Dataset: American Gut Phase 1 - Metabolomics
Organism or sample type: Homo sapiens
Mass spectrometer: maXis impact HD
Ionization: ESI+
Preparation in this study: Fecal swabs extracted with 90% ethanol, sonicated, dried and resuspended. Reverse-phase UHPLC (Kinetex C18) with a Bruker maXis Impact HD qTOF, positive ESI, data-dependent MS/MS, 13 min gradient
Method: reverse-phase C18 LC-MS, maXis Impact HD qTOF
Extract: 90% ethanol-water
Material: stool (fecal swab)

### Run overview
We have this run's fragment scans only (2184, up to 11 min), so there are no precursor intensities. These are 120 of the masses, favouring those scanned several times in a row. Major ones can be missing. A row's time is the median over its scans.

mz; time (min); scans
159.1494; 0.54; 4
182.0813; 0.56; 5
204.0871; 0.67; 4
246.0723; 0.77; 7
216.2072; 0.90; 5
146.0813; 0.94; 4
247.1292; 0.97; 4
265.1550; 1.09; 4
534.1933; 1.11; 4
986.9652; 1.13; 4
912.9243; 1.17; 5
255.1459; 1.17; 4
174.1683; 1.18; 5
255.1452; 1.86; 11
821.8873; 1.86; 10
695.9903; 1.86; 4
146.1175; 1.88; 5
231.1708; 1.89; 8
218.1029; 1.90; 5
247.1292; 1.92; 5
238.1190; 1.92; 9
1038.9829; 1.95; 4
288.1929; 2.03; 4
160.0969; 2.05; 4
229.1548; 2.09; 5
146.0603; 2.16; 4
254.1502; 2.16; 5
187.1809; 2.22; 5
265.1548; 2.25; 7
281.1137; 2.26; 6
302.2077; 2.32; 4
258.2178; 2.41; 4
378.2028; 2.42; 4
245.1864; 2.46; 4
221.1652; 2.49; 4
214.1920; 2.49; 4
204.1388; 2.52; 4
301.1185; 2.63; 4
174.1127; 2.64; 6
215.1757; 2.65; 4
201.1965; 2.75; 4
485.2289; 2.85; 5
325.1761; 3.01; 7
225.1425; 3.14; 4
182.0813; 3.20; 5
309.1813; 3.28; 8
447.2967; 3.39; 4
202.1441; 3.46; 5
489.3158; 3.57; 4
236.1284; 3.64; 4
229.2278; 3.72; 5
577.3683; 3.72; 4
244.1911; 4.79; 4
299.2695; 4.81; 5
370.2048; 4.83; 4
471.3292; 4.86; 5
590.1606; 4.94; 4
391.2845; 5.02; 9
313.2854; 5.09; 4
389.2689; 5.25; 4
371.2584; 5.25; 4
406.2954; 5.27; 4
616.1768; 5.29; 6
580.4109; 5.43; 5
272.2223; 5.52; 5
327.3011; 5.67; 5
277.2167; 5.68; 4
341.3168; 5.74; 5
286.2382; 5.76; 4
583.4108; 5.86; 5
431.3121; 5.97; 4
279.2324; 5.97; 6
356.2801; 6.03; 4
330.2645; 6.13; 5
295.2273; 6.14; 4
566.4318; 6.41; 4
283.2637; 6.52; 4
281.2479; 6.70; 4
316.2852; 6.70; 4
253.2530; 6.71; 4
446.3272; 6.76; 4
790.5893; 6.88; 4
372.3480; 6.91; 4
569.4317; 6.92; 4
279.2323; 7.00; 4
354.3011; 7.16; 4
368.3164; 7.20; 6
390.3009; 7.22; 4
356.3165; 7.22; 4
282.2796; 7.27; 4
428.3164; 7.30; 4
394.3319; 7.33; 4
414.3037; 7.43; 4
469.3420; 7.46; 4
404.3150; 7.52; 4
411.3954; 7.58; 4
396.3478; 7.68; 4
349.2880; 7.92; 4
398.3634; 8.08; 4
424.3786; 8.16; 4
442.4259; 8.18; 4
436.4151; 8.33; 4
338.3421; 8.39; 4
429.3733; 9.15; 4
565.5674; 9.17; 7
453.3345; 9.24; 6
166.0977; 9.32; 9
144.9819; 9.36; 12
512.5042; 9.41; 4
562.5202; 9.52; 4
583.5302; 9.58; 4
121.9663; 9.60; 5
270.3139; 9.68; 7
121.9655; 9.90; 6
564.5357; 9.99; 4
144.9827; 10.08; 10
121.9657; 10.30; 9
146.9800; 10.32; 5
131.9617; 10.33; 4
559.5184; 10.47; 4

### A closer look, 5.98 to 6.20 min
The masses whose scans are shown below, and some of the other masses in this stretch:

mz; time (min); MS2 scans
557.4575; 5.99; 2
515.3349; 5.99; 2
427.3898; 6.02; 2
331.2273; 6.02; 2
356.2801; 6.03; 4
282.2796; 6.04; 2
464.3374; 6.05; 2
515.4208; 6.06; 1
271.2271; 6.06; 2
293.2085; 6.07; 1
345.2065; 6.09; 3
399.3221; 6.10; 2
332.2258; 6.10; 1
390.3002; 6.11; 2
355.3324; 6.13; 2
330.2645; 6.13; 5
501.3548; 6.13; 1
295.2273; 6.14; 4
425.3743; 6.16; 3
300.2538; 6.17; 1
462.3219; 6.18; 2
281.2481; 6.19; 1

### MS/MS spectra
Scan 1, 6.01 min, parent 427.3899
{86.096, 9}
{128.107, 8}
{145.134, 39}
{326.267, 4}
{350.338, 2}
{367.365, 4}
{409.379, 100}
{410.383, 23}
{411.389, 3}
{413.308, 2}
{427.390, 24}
Ion C25H51N2O3+, likely [M+H]+ of C25H50N2O3; structure open. Estimated probability 0.97.
Peak formulas, by exact mass:
- m/z 427.390 C25H51N2O3+ (precursor)
- m/z 409.379 C25H49N2O2+ (H2O lost)
- m/z 145.134 C7H17N2O+
- m/z 128.107 C7H14NO+
- m/z 86.096 C5H12N+
Chance of each structure for C25H50N2O3 [M+H]+:
- CCCCCCC(O)CCCCCCCCCCC(=O)NCCCCCNC(C)=O (in silico) (0.13)
- not listed (0.87)

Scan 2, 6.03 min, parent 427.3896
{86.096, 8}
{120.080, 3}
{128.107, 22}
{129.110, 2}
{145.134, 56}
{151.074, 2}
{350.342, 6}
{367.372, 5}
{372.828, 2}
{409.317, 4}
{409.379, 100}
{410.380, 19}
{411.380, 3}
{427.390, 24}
Ion C25H51N2O3+, likely [M+H]+ of C25H50N2O3; structure open. Estimated probability 0.96.
Peak formulas, by exact mass:
- m/z 427.390 C25H51N2O3+ (precursor)
- m/z 409.379 C25H49N2O2+ (H2O lost)
- m/z 350.342 C23H44NO+ (C2H7NO2 lost)
- m/z 145.134 C7H17N2O+
- m/z 128.107 C7H14NO+
- m/z 86.096 C5H12N+
Chance of each structure for C25H50N2O3 [M+H]+:
- CCCCCCC(O)CCCCCCCCCCC(=O)NCCCCCNC(C)=O (in silico) (0.13)
- not listed (0.87)

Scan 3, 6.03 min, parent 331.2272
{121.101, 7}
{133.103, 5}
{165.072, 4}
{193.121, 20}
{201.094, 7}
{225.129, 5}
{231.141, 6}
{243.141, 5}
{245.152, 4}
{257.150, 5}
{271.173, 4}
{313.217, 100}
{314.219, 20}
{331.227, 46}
Composition C21H31O3+; not identified further. This scan alone may not settle the call. Estimated probability 0.97.
Peak formulas, by exact mass:
- m/z 331.227 C21H31O3+ (precursor)
- m/z 313.217 C21H29O2+ (H2O lost)
- m/z 121.101 C9H13+

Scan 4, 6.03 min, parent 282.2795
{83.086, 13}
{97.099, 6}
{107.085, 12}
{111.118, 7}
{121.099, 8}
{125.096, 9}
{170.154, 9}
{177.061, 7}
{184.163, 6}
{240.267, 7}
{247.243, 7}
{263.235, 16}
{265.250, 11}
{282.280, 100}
Composition C18H36NO+; not identified further.

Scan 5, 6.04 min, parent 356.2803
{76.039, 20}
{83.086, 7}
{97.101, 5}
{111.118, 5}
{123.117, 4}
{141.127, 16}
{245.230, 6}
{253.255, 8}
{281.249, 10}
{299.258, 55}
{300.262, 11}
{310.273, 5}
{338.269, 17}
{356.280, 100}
Ion C20H38NO4+, likely [M+H]+ of C20H37NO4; structure open. Estimated probability 0.94. Likely class: Carboxylic acids and derivatives.
Peak formulas, by exact mass:
- m/z 356.280 C20H38NO4+ (precursor)
- m/z 338.269 C20H36NO3+ (H2O lost)
- m/z 310.273 C19H36NO2+ (CH2O2 lost)
- m/z 299.258 C18H35O3+ (C2H3NO lost)
- m/z 141.127 C9H17O+
- m/z 123.117 C9H15+
- m/z 97.101 C7H13+
- m/z 83.086 C6H11+
- m/z 76.039 C2H6NO2+
Chance of each structure for C20H37NO4 [M+H]+:
- CCCCCCCCC(=O)CCCCCCCCC(=O)NCC(=O)O (in silico) (0.08)
- 2-(18-oxooctadecanoylamino)acetic acid, O=CCCCCCCCCCCCCCCCCC(=O)NCC(=O)O (0.03)
- not listed (0.89)

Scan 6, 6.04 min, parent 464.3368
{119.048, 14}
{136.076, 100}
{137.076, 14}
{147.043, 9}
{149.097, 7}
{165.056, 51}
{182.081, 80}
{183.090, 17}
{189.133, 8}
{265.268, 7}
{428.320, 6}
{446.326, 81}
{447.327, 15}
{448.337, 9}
Composition C27H46NO5+; not identified further. This scan alone may not settle the call. Estimated probability 0.96.
Peak formulas, by exact mass:
- m/z 446.326 C27H44NO4+ (H2O lost)
- m/z 183.090 C9H13NO3+•
- m/z 182.081 C9H12NO3+
- m/z 147.043 C9H7O2+
- m/z 136.076 C8H10NO+
Chance of each structure for C27H45NO5 [M+H]+:
- CCCCCCCCCCCCCCCC(O)CC(=O)NC(Cc1ccc(O)cc1)C(=O)O (in silico) (0.10)
- CCCCCCCC(O)CCCCCCCCCC(=O)NC(Cc1ccc(O)cc1)C(=O)O (in silico) (0.04)
- not listed (0.86)

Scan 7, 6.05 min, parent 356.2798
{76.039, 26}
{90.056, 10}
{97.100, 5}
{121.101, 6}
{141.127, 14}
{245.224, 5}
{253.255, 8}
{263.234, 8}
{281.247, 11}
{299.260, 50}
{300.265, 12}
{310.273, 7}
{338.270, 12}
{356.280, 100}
Mass differences fit CH2O2 to 310.273, C2H5NO2 to 281.247. By mass alone: 121.101 C9H13+. No confident formula. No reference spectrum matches.

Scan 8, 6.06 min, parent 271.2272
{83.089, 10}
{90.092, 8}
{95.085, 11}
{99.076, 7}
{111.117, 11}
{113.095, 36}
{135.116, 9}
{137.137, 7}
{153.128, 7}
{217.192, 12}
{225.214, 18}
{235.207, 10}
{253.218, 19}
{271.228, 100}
Mass differences fit 2 H2O to 235.207. By mass alone: 153.128 C10H17O+, 111.117 C8H15+. No confident formula. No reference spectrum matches.

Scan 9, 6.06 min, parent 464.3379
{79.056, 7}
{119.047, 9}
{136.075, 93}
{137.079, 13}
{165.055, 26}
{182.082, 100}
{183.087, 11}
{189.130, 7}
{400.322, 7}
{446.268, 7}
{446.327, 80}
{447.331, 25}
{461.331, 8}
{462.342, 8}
Ion C27H46NO5+, likely [M+H]+ of C27H45NO5; structure open. Estimated probability 0.91. Likely class: Carboxylic acids and derivatives.
Peak formulas, by exact mass:
- m/z 446.327 C27H44NO4+ (H2O lost)
- m/z 400.322 C26H42NO2+ (CH2O2 + H2O lost)
- m/z 165.055 C9H9O3+
- m/z 136.075 C8H10NO+
Chance of each structure for C27H45NO5 [M+H]+:
- CCCCCCCCCCCCCCCC(O)CC(=O)NC(Cc1ccc(O)cc1)C(=O)O (in silico) (0.12)
- CCCCCCCC(O)CCCCCCCCCC(=O)NC(Cc1ccc(O)cc1)C(=O)O (in silico) (0.08)
- not listed (0.80)

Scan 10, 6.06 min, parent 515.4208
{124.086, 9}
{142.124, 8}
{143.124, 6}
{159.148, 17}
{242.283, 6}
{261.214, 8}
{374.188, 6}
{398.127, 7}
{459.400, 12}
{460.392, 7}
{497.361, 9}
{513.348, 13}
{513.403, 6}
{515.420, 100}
No confident formula. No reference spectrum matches.

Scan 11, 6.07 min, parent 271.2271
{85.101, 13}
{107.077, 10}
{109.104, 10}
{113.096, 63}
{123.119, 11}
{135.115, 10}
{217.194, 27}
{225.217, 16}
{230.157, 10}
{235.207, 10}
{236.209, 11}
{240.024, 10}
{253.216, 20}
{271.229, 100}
Mass differences fit H2O to 253.216, 3 H2O to 217.194. By mass alone: 113.096 C7H13O+, 85.101 C6H13+. Ranked ion formulas (unconfirmed): C16H31O3+ 0.45. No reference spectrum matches.

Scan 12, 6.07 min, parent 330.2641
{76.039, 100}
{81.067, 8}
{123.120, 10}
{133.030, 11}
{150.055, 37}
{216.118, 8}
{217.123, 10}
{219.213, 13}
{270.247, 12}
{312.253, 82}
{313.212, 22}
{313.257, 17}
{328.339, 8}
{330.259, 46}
[M+H]+ of C18H35NO4; a weak lead is 3-hydroxyhexadecanoyl glycine, CCCCCCCCCCCCCC(O)CC(=O)NCC(=O)O or something close to it. Estimated probability 0.59.
Peak formulas, by exact mass:
- m/z 312.253 C18H34NO3+ (H2O lost)
- m/z 76.039 C2H6NO2+
Chance of each structure for C18H35NO4 [M+H]+:
- 3-hydroxyhexadecanoyl glycine, CCCCCCCCCCCCCC(O)CC(=O)NCC(=O)O (0.24)
- not listed (0.76)

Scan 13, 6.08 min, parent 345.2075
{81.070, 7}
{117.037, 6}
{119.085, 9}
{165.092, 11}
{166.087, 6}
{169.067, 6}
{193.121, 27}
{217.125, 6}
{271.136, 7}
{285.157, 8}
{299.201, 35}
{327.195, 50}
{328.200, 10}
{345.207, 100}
Composition C21H29O4+; not identified further. This scan alone may not settle the call.

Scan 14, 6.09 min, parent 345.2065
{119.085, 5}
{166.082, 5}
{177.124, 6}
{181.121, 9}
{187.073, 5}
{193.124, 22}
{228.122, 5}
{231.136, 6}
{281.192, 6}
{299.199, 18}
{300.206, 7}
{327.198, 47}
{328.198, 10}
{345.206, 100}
Composition C21H29O4+; not identified further.

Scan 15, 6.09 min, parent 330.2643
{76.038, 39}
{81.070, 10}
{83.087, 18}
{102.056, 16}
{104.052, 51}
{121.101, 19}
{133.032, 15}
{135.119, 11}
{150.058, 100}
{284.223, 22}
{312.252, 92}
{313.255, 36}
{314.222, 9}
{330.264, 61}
Ion C18H36NO4+, likely [M+H]+ of C18H35NO4; structure open.

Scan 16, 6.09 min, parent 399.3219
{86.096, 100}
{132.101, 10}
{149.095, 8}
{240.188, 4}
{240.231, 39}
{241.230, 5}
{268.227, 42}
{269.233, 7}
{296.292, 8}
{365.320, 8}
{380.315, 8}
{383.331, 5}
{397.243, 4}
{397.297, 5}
Ion C22H43N2O4+, likely [M+H]+ of C22H42N2O4; structure open. Estimated probability 0.80. Likely class: Carboxylic acids and derivatives.
Peak formulas, by exact mass:
- m/z 268.227 C16H30NO2+
- m/z 149.095 C10H13O+
- m/z 132.101 C6H14NO2+
- m/z 86.096 C5H12N+
Chance of each structure for C22H42N2O4 [M+H]+:
- CCCCCCCCCC(=O)NC(CC(C)C)C(=O)NC(CC(C)C)C(=O)O (in silico) (0.06)
- CCCCCCCCCC(=O)NC(C(=O)NC(CC(C)C)C(=O)O)C(C)CC (in silico) (0.04)
- not listed (0.90)

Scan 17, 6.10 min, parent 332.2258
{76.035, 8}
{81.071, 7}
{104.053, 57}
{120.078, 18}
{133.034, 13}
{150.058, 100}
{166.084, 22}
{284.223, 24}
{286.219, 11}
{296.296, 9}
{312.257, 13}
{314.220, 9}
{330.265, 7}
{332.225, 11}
[M+H]+ of C17H33NO3S; a weak lead is Met-C12:0, CCCCCCCCCCCC(=O)NC(CCSC)C(=O)O or something close to it. Estimated probability 0.66. Likely class: Carboxylic acids and derivatives.
Peak formulas, by exact mass:
- m/z 332.225 C17H34NO3S+ (precursor)
- m/z 284.223 C16H30NO3+ (CH4S lost)
- m/z 150.058 C5H12NO2S+
- m/z 104.053 C4H10NS+
- m/z 81.071 C6H9+
Chance of each structure for C17H33NO3S [M+H]+:
- Met-C12:0, CCCCCCCCCCCC(=O)NC(CCSC)C(=O)O (0.24)
- not listed (0.76)

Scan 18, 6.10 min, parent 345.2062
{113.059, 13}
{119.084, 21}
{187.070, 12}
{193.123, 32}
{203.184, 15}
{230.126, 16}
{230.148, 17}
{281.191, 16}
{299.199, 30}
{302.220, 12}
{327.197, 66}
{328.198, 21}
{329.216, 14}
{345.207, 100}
Composition C21H29O4+; not identified further.

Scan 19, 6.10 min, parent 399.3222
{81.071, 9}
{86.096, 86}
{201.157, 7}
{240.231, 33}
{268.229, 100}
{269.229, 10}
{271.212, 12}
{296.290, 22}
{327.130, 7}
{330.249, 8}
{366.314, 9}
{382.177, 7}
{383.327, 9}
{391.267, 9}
Ion formula probably C22H43N2O4+. This scan alone may not settle the call.

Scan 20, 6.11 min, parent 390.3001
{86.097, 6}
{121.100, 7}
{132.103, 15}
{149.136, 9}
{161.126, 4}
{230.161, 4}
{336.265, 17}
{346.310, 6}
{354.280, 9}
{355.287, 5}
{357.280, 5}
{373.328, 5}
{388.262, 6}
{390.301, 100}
Ion formula probably C24H40NO3+.

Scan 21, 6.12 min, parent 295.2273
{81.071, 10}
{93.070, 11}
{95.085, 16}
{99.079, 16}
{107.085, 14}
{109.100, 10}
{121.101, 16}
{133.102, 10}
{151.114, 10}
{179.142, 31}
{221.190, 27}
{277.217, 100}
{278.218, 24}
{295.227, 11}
Composition C18H31O3+; not identified further. Possibly formed in the source. Estimated probability 1.00.
Peak formulas, by exact mass:
- m/z 295.227 C18H31O3+ (precursor)
- m/z 277.217 C18H29O2+ (H2O lost)
- m/z 221.190 C15H25O+ (C3H6O2 lost)
- m/z 133.102 C10H13+
- m/z 121.101 C9H13+
- m/z 107.085 C8H11+
- m/z 95.085 C7H11+
- m/z 93.070 C7H9+
- m/z 81.071 C6H9+

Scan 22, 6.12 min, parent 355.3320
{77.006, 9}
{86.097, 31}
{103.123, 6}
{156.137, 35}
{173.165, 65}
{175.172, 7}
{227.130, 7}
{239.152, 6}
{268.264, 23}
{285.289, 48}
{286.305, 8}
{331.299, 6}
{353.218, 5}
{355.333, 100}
By mass alone: 173.165 C9H21N2O+, 103.123 C5H15N2+, 86.097 C5H12N+. No confident formula. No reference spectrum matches.

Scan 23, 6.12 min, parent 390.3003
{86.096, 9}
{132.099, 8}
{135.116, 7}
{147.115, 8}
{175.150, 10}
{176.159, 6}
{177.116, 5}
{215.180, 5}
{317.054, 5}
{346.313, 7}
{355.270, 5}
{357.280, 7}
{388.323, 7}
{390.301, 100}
Ion formula probably C24H40NO3+.

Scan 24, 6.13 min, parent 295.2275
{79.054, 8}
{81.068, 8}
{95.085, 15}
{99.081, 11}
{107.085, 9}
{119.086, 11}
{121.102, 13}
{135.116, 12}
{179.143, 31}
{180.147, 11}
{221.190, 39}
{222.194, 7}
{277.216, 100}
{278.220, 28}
Composition C18H31O3+; not identified further. Possibly formed in the source. Estimated probability 1.00.
Peak formulas, by exact mass:
- m/z 277.216 C18H29O2+ (H2O lost)
- m/z 221.190 C15H25O+ (C3H6O2 lost)
- m/z 179.143 C12H19O+
- m/z 135.116 C10H15+
- m/z 121.102 C9H13+
- m/z 119.086 C9H11+
- m/z 107.085 C8H11+
- m/z 99.081 C6H11O+
- m/z 95.085 C7H11+
- m/z 79.054 C6H7+

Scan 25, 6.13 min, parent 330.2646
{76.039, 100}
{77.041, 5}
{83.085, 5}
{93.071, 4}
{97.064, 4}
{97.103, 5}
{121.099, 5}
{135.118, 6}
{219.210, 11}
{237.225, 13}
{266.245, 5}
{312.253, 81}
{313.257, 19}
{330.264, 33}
[M+H]+ of 3-hydroxyhexadecanoyl glycine (C18H35NO4); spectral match. CCCCCCCCCCCCCC(O)CC(=O)NCC(=O)O Chain, branch and double-bond positions are not determined. Belongs to Organic acids and derivatives > Carboxylic acids and derivatives.
Peak formulas, by exact mass:
- m/z 330.264 C18H36NO4+ (precursor)
- m/z 312.253 C18H34NO3+ (H2O lost)
- m/z 93.071 C7H9+
- m/z 83.085 C6H11+
- m/z 76.039 C2H6NO2+

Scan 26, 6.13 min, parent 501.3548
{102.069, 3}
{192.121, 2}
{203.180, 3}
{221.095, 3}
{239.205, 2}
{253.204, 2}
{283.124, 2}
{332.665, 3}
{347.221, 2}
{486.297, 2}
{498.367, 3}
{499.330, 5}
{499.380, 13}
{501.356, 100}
Ion formula probably C29H50NaO5+. This ion alone may not settle the call.

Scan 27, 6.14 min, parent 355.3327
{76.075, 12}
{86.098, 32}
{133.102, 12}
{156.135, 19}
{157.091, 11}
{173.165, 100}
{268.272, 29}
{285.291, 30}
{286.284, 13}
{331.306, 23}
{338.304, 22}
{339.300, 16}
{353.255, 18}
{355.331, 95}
Ion formula probably C21H43N2O2+.

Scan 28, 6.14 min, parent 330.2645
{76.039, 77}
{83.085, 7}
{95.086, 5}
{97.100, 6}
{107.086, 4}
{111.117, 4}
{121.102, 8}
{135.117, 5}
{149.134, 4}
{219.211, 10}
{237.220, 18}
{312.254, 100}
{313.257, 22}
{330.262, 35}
Putatively 3-hydroxyhexadecanoyl glycine (C18H35NO4, [M+H]+): C(=O)(O)CNC(=O)CC(O)CCCCCCCCCCCCC Chain, branch and double-bond positions are not determined. Class: Carboxylic acids and derivatives.
Peak formulas, by exact mass:
- m/z 330.262 C18H36NO4+ (precursor)
- m/z 312.254 C18H34NO3+ (H2O lost)
- m/z 219.211 C16H27+
- m/z 135.117 C10H15+
- m/z 111.117 C8H15+
- m/z 107.086 C8H11+
- m/z 97.100 C7H13+
- m/z 95.086 C7H11+
- m/z 83.085 C6H11+
- m/z 76.039 C2H6NO2+

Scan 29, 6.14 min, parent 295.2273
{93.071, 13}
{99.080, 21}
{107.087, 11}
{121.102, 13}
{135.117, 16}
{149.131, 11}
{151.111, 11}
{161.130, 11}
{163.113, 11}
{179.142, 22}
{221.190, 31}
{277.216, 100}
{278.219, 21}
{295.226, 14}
Composition C18H31O3+; not identified further. Estimated probability 1.00.
Peak formulas, by exact mass:
- m/z 295.226 C18H31O3+ (precursor)
- m/z 277.216 C18H29O2+ (H2O lost)
- m/z 221.190 C15H25O+ (C3H6O2 lost)
- m/z 151.111 C10H15O+
- m/z 135.117 C10H15+
- m/z 121.102 C9H13+
- m/z 99.080 C6H11O+
- m/z 93.071 C7H9+

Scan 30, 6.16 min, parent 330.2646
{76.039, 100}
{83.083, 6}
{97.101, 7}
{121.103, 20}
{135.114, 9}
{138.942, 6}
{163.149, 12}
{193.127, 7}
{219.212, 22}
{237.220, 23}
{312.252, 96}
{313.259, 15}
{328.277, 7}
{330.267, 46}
Composition C18H36NO4+; not identified further. This scan alone may not settle the call.

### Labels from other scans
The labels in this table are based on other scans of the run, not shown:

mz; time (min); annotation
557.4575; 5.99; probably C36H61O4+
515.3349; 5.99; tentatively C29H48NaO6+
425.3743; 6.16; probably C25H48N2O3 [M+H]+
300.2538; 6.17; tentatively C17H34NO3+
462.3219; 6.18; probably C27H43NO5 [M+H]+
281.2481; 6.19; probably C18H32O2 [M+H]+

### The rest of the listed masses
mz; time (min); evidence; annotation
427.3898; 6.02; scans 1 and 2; probably C25H50N2O3 [M+H]+
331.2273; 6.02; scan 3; probably C21H31O3+
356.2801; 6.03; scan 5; probably C20H37NO4 [M+H]+
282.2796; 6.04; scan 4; probably C18H36NO+
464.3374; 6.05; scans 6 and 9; probably C27H45NO5 [M+H]+
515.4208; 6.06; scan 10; unknown
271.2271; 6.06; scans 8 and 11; unknown
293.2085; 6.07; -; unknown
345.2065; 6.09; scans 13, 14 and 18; probably C21H29O4+
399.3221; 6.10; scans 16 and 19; probably C22H42N2O4 [M+H]+
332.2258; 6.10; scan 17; tentatively Met-C12:0 or an isomer, C17H33NO3S [M+H]+
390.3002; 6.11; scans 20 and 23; tentatively C24H40NO3+
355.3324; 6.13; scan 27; tentatively C21H43N2O2+
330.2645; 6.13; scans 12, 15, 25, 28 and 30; putatively 3-hydroxyhexadecanoyl glycine or an isomer, C18H35NO4 [M+H]+
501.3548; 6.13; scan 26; tentatively C29H50NaO5+
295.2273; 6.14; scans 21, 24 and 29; C18H31O3+